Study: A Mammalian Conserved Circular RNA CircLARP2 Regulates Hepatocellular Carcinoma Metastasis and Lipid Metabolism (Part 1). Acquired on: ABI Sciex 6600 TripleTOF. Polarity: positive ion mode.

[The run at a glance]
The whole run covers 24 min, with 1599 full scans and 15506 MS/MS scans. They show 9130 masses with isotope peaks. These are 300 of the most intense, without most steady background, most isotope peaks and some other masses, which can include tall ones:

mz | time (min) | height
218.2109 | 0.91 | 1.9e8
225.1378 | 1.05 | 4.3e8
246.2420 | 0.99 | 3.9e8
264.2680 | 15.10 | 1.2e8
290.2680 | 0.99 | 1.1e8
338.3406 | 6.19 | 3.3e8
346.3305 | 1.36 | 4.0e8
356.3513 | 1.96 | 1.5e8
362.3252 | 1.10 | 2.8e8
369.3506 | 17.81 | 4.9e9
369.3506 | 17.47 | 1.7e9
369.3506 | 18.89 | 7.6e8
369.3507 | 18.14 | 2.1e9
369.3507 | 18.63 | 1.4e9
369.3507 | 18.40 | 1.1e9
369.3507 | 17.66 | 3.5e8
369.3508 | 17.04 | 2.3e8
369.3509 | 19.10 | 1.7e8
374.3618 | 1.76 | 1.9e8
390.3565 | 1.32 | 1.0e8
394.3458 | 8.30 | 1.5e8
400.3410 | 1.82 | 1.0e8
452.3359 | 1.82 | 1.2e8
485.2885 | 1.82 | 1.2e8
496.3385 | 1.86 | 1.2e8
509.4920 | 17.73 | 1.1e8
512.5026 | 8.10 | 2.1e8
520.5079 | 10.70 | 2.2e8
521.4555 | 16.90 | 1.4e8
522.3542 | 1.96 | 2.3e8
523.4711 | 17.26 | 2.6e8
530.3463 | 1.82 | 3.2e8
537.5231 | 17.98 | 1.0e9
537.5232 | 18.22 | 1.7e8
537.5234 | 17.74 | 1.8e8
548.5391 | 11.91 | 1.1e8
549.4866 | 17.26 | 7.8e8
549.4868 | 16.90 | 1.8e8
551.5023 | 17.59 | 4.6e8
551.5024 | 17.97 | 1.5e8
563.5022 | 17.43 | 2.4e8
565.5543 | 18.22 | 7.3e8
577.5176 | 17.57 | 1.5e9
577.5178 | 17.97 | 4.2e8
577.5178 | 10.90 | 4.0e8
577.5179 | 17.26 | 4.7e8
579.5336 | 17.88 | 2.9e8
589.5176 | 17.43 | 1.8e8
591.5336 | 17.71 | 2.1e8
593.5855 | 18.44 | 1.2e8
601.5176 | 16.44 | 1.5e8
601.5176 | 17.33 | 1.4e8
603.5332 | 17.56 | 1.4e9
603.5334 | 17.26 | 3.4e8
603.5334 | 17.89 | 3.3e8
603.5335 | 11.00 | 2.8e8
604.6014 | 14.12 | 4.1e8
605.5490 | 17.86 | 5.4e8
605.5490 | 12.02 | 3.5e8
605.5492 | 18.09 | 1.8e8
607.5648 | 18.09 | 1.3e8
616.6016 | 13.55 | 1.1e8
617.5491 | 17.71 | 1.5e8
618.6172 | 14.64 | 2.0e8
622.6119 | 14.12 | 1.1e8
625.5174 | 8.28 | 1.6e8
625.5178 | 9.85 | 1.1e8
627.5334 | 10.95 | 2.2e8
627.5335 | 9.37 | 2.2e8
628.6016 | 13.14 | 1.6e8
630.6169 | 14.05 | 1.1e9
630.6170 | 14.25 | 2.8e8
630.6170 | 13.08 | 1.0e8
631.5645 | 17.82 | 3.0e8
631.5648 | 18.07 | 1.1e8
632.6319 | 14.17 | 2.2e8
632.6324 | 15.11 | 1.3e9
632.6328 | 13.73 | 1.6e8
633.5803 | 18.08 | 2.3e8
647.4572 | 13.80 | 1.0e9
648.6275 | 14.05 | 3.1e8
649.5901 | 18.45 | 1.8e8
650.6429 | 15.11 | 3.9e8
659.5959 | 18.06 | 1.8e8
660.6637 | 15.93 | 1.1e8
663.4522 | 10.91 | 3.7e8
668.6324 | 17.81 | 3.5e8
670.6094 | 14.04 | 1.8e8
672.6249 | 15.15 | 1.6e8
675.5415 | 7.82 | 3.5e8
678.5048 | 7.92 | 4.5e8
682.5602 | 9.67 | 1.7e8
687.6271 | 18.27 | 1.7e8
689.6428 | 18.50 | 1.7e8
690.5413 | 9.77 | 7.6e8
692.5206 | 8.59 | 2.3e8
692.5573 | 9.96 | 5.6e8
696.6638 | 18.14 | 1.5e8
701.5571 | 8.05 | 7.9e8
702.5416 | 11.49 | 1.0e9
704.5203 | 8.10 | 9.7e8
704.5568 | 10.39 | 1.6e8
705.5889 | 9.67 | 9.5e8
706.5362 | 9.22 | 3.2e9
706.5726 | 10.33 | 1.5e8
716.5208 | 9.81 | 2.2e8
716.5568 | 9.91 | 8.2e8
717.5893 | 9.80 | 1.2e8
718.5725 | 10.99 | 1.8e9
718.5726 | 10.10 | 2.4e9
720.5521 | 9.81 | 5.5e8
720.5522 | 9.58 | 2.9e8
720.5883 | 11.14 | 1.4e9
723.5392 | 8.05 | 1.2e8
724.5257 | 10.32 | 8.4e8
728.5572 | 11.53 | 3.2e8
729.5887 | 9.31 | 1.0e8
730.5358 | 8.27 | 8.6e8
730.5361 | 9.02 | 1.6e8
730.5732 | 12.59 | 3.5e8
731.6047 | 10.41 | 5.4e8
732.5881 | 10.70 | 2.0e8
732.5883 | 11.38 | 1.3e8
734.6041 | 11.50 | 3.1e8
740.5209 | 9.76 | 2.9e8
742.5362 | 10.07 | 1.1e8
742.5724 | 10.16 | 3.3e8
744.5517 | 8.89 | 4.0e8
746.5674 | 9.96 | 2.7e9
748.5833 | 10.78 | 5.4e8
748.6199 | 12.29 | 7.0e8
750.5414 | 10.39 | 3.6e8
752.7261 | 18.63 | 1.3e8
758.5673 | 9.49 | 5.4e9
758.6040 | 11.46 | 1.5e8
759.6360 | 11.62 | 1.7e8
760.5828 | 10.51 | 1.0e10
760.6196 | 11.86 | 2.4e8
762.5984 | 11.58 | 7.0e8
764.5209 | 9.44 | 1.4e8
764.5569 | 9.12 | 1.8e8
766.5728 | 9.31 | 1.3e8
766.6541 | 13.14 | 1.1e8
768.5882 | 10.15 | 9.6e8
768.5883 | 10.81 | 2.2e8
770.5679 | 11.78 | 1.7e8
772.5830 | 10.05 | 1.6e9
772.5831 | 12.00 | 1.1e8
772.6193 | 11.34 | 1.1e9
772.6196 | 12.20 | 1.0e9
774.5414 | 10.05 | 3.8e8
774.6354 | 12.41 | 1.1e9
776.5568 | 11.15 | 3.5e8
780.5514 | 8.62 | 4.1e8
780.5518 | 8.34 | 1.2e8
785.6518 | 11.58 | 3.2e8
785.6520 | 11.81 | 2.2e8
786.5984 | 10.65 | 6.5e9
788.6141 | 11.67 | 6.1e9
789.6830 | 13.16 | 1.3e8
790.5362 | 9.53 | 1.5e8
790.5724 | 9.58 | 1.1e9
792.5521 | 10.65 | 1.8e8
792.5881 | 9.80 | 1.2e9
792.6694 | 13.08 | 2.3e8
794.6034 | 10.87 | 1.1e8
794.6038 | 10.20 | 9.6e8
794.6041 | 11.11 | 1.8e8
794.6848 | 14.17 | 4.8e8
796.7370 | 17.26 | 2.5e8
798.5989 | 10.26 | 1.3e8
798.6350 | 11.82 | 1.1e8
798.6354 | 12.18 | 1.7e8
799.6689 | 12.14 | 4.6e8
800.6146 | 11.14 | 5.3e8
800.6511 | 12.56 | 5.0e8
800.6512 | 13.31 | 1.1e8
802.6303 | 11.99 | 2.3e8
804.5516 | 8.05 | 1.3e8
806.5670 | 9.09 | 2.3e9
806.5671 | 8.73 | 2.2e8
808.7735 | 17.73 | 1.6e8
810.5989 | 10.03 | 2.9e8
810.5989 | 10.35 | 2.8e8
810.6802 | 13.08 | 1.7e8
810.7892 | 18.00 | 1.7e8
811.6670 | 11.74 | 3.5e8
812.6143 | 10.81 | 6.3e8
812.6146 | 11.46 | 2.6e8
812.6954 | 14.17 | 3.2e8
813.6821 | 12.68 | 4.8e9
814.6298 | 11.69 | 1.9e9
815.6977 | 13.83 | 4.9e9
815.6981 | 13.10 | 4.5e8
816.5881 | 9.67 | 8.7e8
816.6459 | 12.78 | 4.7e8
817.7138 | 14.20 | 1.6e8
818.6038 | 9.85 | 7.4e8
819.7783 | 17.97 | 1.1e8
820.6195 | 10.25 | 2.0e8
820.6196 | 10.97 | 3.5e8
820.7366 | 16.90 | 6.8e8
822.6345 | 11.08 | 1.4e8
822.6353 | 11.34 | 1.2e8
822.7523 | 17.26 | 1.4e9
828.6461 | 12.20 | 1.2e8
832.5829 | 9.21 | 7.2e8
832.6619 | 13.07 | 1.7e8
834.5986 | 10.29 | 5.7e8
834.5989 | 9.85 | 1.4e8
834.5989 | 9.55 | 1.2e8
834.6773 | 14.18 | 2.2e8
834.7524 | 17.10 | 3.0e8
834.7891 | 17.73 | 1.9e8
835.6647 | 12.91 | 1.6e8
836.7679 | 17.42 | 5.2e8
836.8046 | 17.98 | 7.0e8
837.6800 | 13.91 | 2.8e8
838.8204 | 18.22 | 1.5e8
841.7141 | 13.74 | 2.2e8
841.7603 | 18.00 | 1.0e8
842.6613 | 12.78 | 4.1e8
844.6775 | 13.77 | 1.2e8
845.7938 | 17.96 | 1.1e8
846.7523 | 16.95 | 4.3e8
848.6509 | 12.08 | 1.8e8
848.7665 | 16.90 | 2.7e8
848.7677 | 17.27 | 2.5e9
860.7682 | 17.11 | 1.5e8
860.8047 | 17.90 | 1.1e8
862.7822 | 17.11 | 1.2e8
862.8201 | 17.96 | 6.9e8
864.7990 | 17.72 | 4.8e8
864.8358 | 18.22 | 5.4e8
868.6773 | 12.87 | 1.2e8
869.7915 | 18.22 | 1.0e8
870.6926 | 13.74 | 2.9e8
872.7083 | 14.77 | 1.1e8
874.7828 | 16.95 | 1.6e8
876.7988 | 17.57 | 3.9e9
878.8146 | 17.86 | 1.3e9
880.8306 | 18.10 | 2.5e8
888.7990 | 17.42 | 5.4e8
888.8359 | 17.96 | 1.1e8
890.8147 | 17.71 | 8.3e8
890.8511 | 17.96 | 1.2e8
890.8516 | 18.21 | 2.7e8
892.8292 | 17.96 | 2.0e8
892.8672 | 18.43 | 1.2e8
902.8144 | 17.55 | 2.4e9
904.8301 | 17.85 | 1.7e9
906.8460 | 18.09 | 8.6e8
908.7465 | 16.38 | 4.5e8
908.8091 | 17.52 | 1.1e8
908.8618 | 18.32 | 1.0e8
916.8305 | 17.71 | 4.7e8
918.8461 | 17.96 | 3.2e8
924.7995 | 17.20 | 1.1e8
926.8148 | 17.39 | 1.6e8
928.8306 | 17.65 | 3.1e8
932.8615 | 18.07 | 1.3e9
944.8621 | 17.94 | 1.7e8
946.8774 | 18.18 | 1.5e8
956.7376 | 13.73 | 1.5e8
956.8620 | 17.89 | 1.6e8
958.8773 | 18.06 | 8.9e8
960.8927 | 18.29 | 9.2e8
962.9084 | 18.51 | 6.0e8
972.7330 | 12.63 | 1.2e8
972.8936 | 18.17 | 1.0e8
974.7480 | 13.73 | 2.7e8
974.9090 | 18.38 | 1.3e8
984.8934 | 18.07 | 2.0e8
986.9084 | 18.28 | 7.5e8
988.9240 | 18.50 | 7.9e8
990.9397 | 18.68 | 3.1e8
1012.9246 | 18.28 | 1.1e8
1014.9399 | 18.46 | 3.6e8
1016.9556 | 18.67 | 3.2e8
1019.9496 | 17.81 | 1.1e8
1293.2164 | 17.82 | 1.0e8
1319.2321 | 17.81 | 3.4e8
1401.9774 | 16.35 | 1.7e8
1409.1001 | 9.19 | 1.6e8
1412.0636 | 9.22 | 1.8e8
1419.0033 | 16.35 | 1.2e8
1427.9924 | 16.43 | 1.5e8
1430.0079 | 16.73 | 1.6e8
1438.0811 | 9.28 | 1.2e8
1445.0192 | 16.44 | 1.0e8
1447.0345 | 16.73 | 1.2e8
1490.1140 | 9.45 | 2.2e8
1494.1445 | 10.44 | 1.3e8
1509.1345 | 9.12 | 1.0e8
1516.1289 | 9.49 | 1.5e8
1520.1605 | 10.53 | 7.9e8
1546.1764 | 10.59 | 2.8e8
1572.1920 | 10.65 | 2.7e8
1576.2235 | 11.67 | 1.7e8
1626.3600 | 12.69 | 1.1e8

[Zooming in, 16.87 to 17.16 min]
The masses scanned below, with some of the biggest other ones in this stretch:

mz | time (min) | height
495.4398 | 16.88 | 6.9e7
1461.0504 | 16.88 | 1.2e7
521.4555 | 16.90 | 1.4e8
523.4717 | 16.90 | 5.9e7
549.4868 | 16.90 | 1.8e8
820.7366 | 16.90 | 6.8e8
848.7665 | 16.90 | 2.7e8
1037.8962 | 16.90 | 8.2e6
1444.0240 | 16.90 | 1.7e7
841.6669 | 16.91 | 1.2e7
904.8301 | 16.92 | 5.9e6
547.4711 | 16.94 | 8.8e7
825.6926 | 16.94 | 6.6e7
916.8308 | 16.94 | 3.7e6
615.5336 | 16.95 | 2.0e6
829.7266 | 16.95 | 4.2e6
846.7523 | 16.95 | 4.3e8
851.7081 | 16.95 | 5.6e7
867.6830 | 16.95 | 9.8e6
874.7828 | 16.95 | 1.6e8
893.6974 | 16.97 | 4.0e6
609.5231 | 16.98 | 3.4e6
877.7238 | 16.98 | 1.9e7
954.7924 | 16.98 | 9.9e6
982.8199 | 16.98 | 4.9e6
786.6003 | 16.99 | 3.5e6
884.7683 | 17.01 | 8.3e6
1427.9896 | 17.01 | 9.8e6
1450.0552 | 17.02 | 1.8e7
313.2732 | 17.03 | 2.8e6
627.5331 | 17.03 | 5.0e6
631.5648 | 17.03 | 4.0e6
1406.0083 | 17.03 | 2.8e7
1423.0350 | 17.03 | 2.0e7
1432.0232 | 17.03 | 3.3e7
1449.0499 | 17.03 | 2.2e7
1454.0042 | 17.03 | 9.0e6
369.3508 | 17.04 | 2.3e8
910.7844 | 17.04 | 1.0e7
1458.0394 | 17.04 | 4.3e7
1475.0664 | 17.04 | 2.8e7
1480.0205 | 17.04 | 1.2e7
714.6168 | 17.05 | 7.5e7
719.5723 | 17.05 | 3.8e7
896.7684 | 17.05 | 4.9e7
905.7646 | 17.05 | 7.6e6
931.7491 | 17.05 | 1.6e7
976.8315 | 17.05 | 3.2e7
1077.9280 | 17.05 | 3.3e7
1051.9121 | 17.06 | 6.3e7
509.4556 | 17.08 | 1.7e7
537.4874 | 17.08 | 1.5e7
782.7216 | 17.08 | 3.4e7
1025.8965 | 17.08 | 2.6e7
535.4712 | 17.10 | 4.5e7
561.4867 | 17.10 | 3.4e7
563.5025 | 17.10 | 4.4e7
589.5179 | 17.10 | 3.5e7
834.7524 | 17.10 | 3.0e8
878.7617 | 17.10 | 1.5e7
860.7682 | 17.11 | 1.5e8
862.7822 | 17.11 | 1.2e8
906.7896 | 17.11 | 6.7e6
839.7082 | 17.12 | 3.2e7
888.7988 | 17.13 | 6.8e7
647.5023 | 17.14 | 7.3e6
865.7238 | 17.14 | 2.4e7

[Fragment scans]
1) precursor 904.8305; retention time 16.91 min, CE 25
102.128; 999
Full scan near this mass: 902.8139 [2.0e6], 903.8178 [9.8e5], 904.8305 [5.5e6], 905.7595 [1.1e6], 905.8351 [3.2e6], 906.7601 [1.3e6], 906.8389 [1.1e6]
Tentative composition C57H110NO6+. (p = 0.86)

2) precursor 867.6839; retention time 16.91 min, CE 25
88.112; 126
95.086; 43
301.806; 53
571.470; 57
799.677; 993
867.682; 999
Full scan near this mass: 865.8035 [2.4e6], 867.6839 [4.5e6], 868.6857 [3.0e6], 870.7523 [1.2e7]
Tentative composition C53H96KO6+. Another ion of the same compound would help confirm this.

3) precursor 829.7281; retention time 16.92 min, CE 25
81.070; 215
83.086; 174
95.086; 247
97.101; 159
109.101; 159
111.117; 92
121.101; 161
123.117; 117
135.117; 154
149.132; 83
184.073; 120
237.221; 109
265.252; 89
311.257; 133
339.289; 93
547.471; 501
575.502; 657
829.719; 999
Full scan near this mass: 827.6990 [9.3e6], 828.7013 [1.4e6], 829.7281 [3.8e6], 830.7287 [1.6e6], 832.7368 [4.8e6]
Appears at about the same time as scan 2, and the two masses fit one molecule, C53H96O6, as [M+K]+ there and [M+H]+ here. From this scan alone: Low-mass fragments fit 121.101 C9H13+, 97.101 C7H13+, 95.086 C7H11+, 83.086 C6H11+, 81.070 C6H9+. No confident formula. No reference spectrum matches.

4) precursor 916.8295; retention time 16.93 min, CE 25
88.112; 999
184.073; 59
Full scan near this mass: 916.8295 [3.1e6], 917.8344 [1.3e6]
Tentative composition C58H110NO6+. (p = 0.64)

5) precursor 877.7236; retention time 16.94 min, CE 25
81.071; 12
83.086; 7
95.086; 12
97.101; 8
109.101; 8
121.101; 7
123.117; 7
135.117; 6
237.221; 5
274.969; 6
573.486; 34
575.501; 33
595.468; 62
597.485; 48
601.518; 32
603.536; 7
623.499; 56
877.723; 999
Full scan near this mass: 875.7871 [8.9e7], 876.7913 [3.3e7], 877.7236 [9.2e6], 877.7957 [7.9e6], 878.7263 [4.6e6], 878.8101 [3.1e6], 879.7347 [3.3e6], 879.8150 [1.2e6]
C55H98NaO6+; most likely C55H98O6 as [M+Na]+. No structure assigned. (p = 0.93) Likely class: Glycerolipids.

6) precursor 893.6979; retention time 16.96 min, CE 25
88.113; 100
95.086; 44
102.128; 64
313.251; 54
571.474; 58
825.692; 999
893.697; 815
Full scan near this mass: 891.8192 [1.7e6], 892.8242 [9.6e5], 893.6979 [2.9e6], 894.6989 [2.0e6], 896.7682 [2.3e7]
Comes out with scan 5, and the two masses fit one molecule, C55H98O6, as [M+Na]+ there and [M+K]+ here. That would make the ion C55H98KO6+.

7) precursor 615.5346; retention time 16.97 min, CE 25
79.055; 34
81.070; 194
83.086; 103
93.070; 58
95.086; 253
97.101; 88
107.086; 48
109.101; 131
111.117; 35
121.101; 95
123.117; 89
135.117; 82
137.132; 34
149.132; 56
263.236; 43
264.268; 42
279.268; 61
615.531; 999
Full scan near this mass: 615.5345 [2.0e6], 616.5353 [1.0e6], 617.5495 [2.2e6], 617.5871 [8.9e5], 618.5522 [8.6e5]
C40H71O4+; most likely C40H72O5 as [M+H-H2O]+. No structure assigned. (p = 0.84)

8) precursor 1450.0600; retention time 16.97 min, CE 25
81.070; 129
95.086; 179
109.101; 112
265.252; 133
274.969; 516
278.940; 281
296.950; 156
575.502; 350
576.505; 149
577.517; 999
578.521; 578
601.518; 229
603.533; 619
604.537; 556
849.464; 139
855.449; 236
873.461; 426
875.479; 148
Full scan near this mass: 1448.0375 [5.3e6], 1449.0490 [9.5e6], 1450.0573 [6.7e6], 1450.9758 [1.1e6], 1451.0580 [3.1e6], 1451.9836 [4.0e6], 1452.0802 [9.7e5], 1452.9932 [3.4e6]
Low-mass fragments fit 109.101 C8H13+, 95.086 C7H11+, 81.070 C6H9+. No confident formula. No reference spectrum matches.

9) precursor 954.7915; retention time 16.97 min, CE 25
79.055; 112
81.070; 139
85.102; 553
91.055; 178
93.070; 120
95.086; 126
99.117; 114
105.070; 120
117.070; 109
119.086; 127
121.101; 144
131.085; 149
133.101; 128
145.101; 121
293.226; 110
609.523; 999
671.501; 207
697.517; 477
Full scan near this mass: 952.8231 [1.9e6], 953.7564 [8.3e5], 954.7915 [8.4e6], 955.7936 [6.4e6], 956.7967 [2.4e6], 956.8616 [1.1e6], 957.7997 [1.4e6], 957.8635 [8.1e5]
Tentative composition C63H104NO5+.

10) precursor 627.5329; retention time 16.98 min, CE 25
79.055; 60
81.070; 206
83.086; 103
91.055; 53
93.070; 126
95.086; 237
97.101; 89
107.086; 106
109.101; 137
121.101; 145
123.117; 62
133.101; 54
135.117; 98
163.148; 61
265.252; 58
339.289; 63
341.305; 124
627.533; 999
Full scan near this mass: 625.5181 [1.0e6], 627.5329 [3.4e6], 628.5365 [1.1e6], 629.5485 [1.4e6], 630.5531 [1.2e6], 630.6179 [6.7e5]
Tentative composition C41H71O4+. (p = 0.87) Likely class: Glycerolipids.

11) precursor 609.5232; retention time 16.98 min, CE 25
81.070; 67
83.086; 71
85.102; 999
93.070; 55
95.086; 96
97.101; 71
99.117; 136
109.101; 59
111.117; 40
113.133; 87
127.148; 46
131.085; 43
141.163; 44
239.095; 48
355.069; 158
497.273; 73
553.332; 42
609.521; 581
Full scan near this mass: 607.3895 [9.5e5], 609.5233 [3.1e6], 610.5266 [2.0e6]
Low-mass fragments fit 113.133 C8H17+, 99.117 C7H15+, 97.101 C7H13+, 95.086 C7H11+, 85.102 C6H13+. Candidate ion formulas, none certain: C41H69O3+, score 0.75. Top candidate: [M+H]+ of C41H68O3. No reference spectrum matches.

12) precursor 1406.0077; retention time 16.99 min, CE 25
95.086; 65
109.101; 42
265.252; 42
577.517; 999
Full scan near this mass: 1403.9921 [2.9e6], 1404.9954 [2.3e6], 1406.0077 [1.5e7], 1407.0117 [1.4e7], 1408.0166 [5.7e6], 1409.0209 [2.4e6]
Ion formula C77H147O17P2+; adduct and structure open. Much of the strong signal is not assigned to this ion.

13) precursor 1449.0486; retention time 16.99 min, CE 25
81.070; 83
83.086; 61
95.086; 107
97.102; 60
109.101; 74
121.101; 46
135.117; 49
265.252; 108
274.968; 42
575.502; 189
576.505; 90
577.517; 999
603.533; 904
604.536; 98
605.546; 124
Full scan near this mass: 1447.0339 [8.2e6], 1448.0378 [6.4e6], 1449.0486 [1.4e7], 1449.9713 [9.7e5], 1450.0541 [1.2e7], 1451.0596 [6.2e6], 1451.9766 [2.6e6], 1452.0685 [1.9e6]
Ion formula C79H152NO17P2+; adduct and structure open. Much of the strong signal is not assigned to this ion.

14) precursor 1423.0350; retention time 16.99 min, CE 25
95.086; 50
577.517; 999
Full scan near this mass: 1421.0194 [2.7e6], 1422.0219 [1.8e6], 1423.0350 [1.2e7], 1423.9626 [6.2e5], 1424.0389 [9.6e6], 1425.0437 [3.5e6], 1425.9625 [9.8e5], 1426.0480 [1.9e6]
Elutes with scan 12, and together they fit one molecule, C77H146O17P2, as [M+H]+ there and [M+NH4]+ here. That would make the ion C77H150NO17P2+.

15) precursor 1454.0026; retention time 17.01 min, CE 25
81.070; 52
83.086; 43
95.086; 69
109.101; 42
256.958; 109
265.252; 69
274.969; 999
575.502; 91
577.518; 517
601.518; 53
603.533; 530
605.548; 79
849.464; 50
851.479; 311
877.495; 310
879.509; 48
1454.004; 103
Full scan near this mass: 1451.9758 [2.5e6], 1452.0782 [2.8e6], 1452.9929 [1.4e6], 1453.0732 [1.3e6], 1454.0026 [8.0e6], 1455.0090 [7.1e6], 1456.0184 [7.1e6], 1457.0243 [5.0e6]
Appears at about the same time as scan 13, and together they fit one molecule, C79H148O17P2, as [M+NH4]+ there and [M+Na]+ here. So this ion is probably C79H148NaO17P2+.

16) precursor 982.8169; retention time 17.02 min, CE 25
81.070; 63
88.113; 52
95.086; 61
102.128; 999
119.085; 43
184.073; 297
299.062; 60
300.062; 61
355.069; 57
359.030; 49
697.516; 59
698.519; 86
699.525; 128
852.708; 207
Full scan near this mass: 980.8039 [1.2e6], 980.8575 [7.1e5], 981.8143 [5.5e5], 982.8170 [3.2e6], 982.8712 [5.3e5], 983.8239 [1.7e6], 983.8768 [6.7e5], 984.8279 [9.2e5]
Low-mass fragments fit 102.128 C6H16N+, 95.086 C7H11+, 88.113 C5H14N+, 81.070 C6H9+. No confident formula. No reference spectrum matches.

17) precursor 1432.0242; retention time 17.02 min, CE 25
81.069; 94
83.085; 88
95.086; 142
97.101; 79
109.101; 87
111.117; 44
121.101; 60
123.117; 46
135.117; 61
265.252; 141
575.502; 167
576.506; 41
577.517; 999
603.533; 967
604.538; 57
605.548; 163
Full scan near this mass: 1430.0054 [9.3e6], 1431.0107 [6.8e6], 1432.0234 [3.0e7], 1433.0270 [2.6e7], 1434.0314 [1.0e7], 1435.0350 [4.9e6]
Elutes with scan 13, and together they fit one molecule, C79H148O17P2, as [M+NH4]+ there and [M+H]+ here. The ion is then C79H149O17P2+.

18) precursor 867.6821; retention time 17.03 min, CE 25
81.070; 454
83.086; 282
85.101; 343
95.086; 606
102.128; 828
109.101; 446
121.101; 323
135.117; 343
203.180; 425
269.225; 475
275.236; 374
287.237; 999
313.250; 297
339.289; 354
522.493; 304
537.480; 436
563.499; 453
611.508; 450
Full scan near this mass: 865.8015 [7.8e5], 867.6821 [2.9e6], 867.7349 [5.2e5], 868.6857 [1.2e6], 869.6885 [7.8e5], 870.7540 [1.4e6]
Tentative composition C53H96KO6+.

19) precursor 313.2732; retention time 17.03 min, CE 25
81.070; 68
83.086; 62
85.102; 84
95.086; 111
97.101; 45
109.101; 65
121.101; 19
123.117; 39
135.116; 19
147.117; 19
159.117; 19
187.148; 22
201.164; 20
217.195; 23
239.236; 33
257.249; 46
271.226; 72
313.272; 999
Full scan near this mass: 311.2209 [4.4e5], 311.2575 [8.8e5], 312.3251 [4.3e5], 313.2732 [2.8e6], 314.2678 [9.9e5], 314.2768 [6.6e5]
Ion formula C19H37O3+; adduct and structure open. Possibly formed in the source. (p = 1.00)

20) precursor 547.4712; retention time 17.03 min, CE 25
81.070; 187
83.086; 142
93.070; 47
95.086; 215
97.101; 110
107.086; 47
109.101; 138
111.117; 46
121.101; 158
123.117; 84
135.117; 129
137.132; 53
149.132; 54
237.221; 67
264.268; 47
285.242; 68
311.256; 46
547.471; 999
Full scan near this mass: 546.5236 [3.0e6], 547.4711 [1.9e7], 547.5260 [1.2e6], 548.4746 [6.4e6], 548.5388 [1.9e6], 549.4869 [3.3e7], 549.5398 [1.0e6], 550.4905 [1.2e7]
Ion formula C35H63O4+; adduct and structure open. (p = 0.99) Likely class: Glycerolipids.

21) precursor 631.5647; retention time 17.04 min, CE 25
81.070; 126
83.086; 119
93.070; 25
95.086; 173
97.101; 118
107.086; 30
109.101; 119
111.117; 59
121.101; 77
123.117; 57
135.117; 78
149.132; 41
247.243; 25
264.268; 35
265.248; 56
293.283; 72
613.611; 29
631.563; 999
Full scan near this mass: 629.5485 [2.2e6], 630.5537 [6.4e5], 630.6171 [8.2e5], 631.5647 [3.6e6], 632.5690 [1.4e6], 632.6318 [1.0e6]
Ion formula C41H75O4+; adduct and structure open. (p = 0.95) Likely class: Glycerolipids.

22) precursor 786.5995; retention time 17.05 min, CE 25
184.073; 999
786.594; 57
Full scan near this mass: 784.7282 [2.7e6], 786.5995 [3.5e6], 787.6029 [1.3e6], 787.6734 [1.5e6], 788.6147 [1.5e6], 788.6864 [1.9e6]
Ion formula C44H85NO8P+; adduct and structure open. (p = 1.00) Likely class: Glycerophospholipids.

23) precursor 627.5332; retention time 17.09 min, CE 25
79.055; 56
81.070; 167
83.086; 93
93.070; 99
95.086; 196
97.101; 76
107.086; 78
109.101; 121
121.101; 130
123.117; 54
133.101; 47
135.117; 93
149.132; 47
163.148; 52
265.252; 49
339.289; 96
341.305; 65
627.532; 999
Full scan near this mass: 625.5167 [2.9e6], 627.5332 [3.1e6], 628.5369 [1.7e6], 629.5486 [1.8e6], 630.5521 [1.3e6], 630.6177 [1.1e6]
Ion formula C41H71O4+; adduct and structure open. (p = 0.99) Likely class: Glycerolipids.

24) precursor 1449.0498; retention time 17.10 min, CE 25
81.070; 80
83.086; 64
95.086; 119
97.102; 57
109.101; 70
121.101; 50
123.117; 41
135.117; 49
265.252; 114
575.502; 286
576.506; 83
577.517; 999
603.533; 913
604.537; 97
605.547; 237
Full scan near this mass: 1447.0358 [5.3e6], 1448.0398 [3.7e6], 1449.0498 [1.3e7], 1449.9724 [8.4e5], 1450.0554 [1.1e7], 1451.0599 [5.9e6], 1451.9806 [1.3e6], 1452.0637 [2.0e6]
Ion formula C79H152NO17P2+; adduct and structure open. Much of the strong signal is not assigned to this ion.

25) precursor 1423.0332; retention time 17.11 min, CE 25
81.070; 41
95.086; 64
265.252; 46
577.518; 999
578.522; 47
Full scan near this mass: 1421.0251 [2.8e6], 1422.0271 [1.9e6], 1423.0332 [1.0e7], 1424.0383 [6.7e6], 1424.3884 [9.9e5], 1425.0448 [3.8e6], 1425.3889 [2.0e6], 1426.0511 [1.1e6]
Elutes with scan 12, and together they fit one molecule, C77H146O17P2, as [M+H]+ there and [M+NH4]+ here. The ion is then C77H150NO17P2+.

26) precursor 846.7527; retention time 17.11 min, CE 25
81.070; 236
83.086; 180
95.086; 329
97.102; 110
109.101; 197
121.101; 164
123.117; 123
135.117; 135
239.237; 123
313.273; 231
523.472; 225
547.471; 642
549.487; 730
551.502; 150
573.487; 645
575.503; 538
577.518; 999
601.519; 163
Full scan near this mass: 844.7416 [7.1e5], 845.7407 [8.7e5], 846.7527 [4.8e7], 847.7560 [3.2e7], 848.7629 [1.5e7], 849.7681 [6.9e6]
This mass peaks at the same time as that of scan 2, and together they fit one molecule, C53H96O6, as [M+K]+ there and [M+NH4]+ here. [M+NH4]+ of TG 50:3, C53H96O6 (rule-based lipid annotation). Sum composition; the individual chains are not resolved.

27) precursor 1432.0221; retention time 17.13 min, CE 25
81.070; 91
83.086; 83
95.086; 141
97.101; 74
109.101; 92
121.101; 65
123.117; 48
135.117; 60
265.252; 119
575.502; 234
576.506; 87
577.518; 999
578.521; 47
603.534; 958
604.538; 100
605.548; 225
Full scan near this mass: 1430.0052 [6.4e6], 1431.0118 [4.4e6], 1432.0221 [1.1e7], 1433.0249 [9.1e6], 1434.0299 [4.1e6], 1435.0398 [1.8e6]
Elutes with scan 13, and the two masses fit one molecule, C79H148O17P2, as [M+NH4]+ there and [M+H]+ here. The ion is then C79H149O17P2+.

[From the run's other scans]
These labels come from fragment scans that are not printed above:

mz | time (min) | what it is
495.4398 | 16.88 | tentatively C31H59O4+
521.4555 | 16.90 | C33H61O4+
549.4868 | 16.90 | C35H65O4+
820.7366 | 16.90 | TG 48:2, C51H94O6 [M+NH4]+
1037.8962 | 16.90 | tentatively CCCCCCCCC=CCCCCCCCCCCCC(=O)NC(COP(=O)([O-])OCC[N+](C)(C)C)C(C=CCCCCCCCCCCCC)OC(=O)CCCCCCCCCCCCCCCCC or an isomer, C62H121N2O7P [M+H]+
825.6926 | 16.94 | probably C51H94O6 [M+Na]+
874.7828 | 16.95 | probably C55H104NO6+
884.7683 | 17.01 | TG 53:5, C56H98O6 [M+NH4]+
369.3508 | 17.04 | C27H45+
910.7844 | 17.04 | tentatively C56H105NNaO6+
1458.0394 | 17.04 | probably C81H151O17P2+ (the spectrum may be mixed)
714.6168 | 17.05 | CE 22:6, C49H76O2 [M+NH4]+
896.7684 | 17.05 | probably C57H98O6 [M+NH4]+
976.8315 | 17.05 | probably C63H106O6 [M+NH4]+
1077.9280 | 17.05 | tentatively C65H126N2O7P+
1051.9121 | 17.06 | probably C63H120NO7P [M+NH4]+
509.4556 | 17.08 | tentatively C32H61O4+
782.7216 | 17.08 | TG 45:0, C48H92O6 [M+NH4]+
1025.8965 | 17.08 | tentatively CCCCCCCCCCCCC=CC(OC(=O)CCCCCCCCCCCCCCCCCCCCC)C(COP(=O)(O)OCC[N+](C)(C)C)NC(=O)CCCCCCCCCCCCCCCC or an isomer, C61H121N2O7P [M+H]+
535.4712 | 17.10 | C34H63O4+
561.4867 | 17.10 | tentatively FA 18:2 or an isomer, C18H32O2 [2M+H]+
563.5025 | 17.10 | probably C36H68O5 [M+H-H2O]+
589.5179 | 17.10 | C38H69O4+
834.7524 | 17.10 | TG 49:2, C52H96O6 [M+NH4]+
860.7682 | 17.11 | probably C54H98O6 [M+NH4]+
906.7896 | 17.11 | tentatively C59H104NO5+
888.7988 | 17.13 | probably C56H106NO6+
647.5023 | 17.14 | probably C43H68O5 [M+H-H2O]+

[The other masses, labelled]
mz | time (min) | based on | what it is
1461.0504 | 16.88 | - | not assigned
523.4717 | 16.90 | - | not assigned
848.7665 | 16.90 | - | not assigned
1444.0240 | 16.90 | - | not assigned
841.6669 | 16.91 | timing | probably [M+K]+ of the molecule that gives 820.7366 (TG 48:2)
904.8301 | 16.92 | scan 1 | tentatively C57H110NO6+
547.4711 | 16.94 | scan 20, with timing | C35H63O4+, probably an in-source fragment of the molecule that gives 846.7523 (TG 50:3)
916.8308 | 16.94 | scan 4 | tentatively C58H110NO6+
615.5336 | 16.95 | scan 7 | probably C40H72O5 [M+H-H2O]+
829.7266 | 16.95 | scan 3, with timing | probably [M+H]+ of the molecule that gives 846.7523 (TG 50:3)
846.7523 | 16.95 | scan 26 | TG 50:3, C53H96O6 [M+NH4]+
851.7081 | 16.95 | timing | probably [M+Na]+ of the molecule that gives 846.7523 (TG 50:3)
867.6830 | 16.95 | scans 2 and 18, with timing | probably [M+K]+ of the molecule that gives 846.7523 (TG 50:3)
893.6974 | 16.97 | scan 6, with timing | probably [M+K]+ of the molecule that gives 877.7238 (C55H98O6)
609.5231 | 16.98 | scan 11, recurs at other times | not assigned (perhaps background, or a peak's tail)
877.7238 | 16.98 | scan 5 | probably C55H98O6 [M+Na]+
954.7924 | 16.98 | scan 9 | tentatively C63H104NO5+
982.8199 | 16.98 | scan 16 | not assigned
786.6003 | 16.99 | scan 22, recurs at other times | C44H85NO8P+ (perhaps background, or a peak's tail)
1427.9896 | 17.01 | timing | probably [M+Na]+ of the molecule that gives 1406.0083 (C77H146O17P2)
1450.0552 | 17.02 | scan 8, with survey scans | probably an isotope peak of 1449.0499
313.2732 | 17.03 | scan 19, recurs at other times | C19H37O3+ (perhaps background, or a peak's tail)
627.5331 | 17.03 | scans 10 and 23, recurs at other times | tentatively C41H71O4+ (perhaps background, or a peak's tail)
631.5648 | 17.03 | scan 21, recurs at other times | C41H75O4+ (perhaps background, or a peak's tail)
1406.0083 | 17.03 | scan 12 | probably C77H147O17P2+ (the spectrum may be mixed), which with 1427.9896 and 1423.0350 fits [M+H]+ of C77H146O17P2
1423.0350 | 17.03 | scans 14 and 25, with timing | probably [M+NH4]+ of the molecule that gives 1406.0083 (C77H146O17P2)
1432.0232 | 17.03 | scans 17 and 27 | probably C79H149O17P2+ (the spectrum may be mixed), which with 1454.0042 and 1449.0499 fits [M+H]+ of C79H148O17P2
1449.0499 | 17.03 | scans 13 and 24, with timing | probably [M+NH4]+ of the molecule that gives 1432.0232 (C79H148O17P2)
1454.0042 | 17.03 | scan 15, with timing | probably [M+Na]+ of the molecule that gives 1432.0232 (C79H148O17P2)
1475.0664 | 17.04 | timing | probably [M+NH4]+ of the molecule that gives 1458.0394 (C81H150O17P2)
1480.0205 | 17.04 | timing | probably [M+Na]+ of the molecule that gives 1458.0394 (C81H150O17P2)
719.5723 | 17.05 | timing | probably [M+Na]+ of the molecule that gives 714.6168 (CE 22:6)
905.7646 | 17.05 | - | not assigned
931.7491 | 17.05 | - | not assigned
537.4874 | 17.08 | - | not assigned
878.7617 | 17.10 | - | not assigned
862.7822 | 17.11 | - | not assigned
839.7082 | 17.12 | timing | probably [M+Na]+ of the molecule that gives 834.7524 (TG 49:2)
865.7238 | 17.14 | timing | probably [M+Na]+ of the molecule that gives 860.7682 (C54H98O6)

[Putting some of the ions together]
- At 16.90 min, 2 masses probably come from one molecule, TG 48:2 (C51H94O6): 820.7366 [M+NH4]+ and 841.6669 [M+K]+.
- At 16.95 min, 5 masses probably come from one molecule, TG 50:3 (C53H96O6): 846.7523 [M+NH4]+, 829.7266 [M+H]+, 851.7081 [M+Na]+, 867.6830 [M+K]+ and 547.4711 fragment.
- At 16.98 min, 2 masses probably come from one molecule, C55H98O6: 877.7238 [M+Na]+ and 893.6974 [M+K]+.
- At 17.03 min, 3 masses probably come from one molecule, C79H148O17P2: 1432.0232 [M+H]+, 1454.0042 [M+Na]+ and 1449.0499 [M+NH4]+.
- At 17.03 min, 3 masses probably come from one molecule, C77H146O17P2: 1406.0083 [M+H]+, 1427.9896 [M+Na]+ and 1423.0350 [M+NH4]+.
- At 17.04 min, 3 masses probably come from one molecule, C81H150O17P2: 1458.0394 [M+H]+, 1480.0205 [M+Na]+ and 1475.0664 [M+NH4]+.
- At 17.05 min, 2 masses probably come from one molecule, CE 22:6 (C49H76O2): 714.6168 [M+NH4]+ and 719.5723 [M+Na]+.
- At 17.10 min, 2 masses probably come from one molecule, TG 49:2 (C52H96O6): 834.7524 [M+NH4]+ and 839.7082 [M+Na]+.
- At 17.11 min, 2 masses probably come from one molecule, C54H98O6: 860.7682 [M+NH4]+ and 865.7238 [M+Na]+.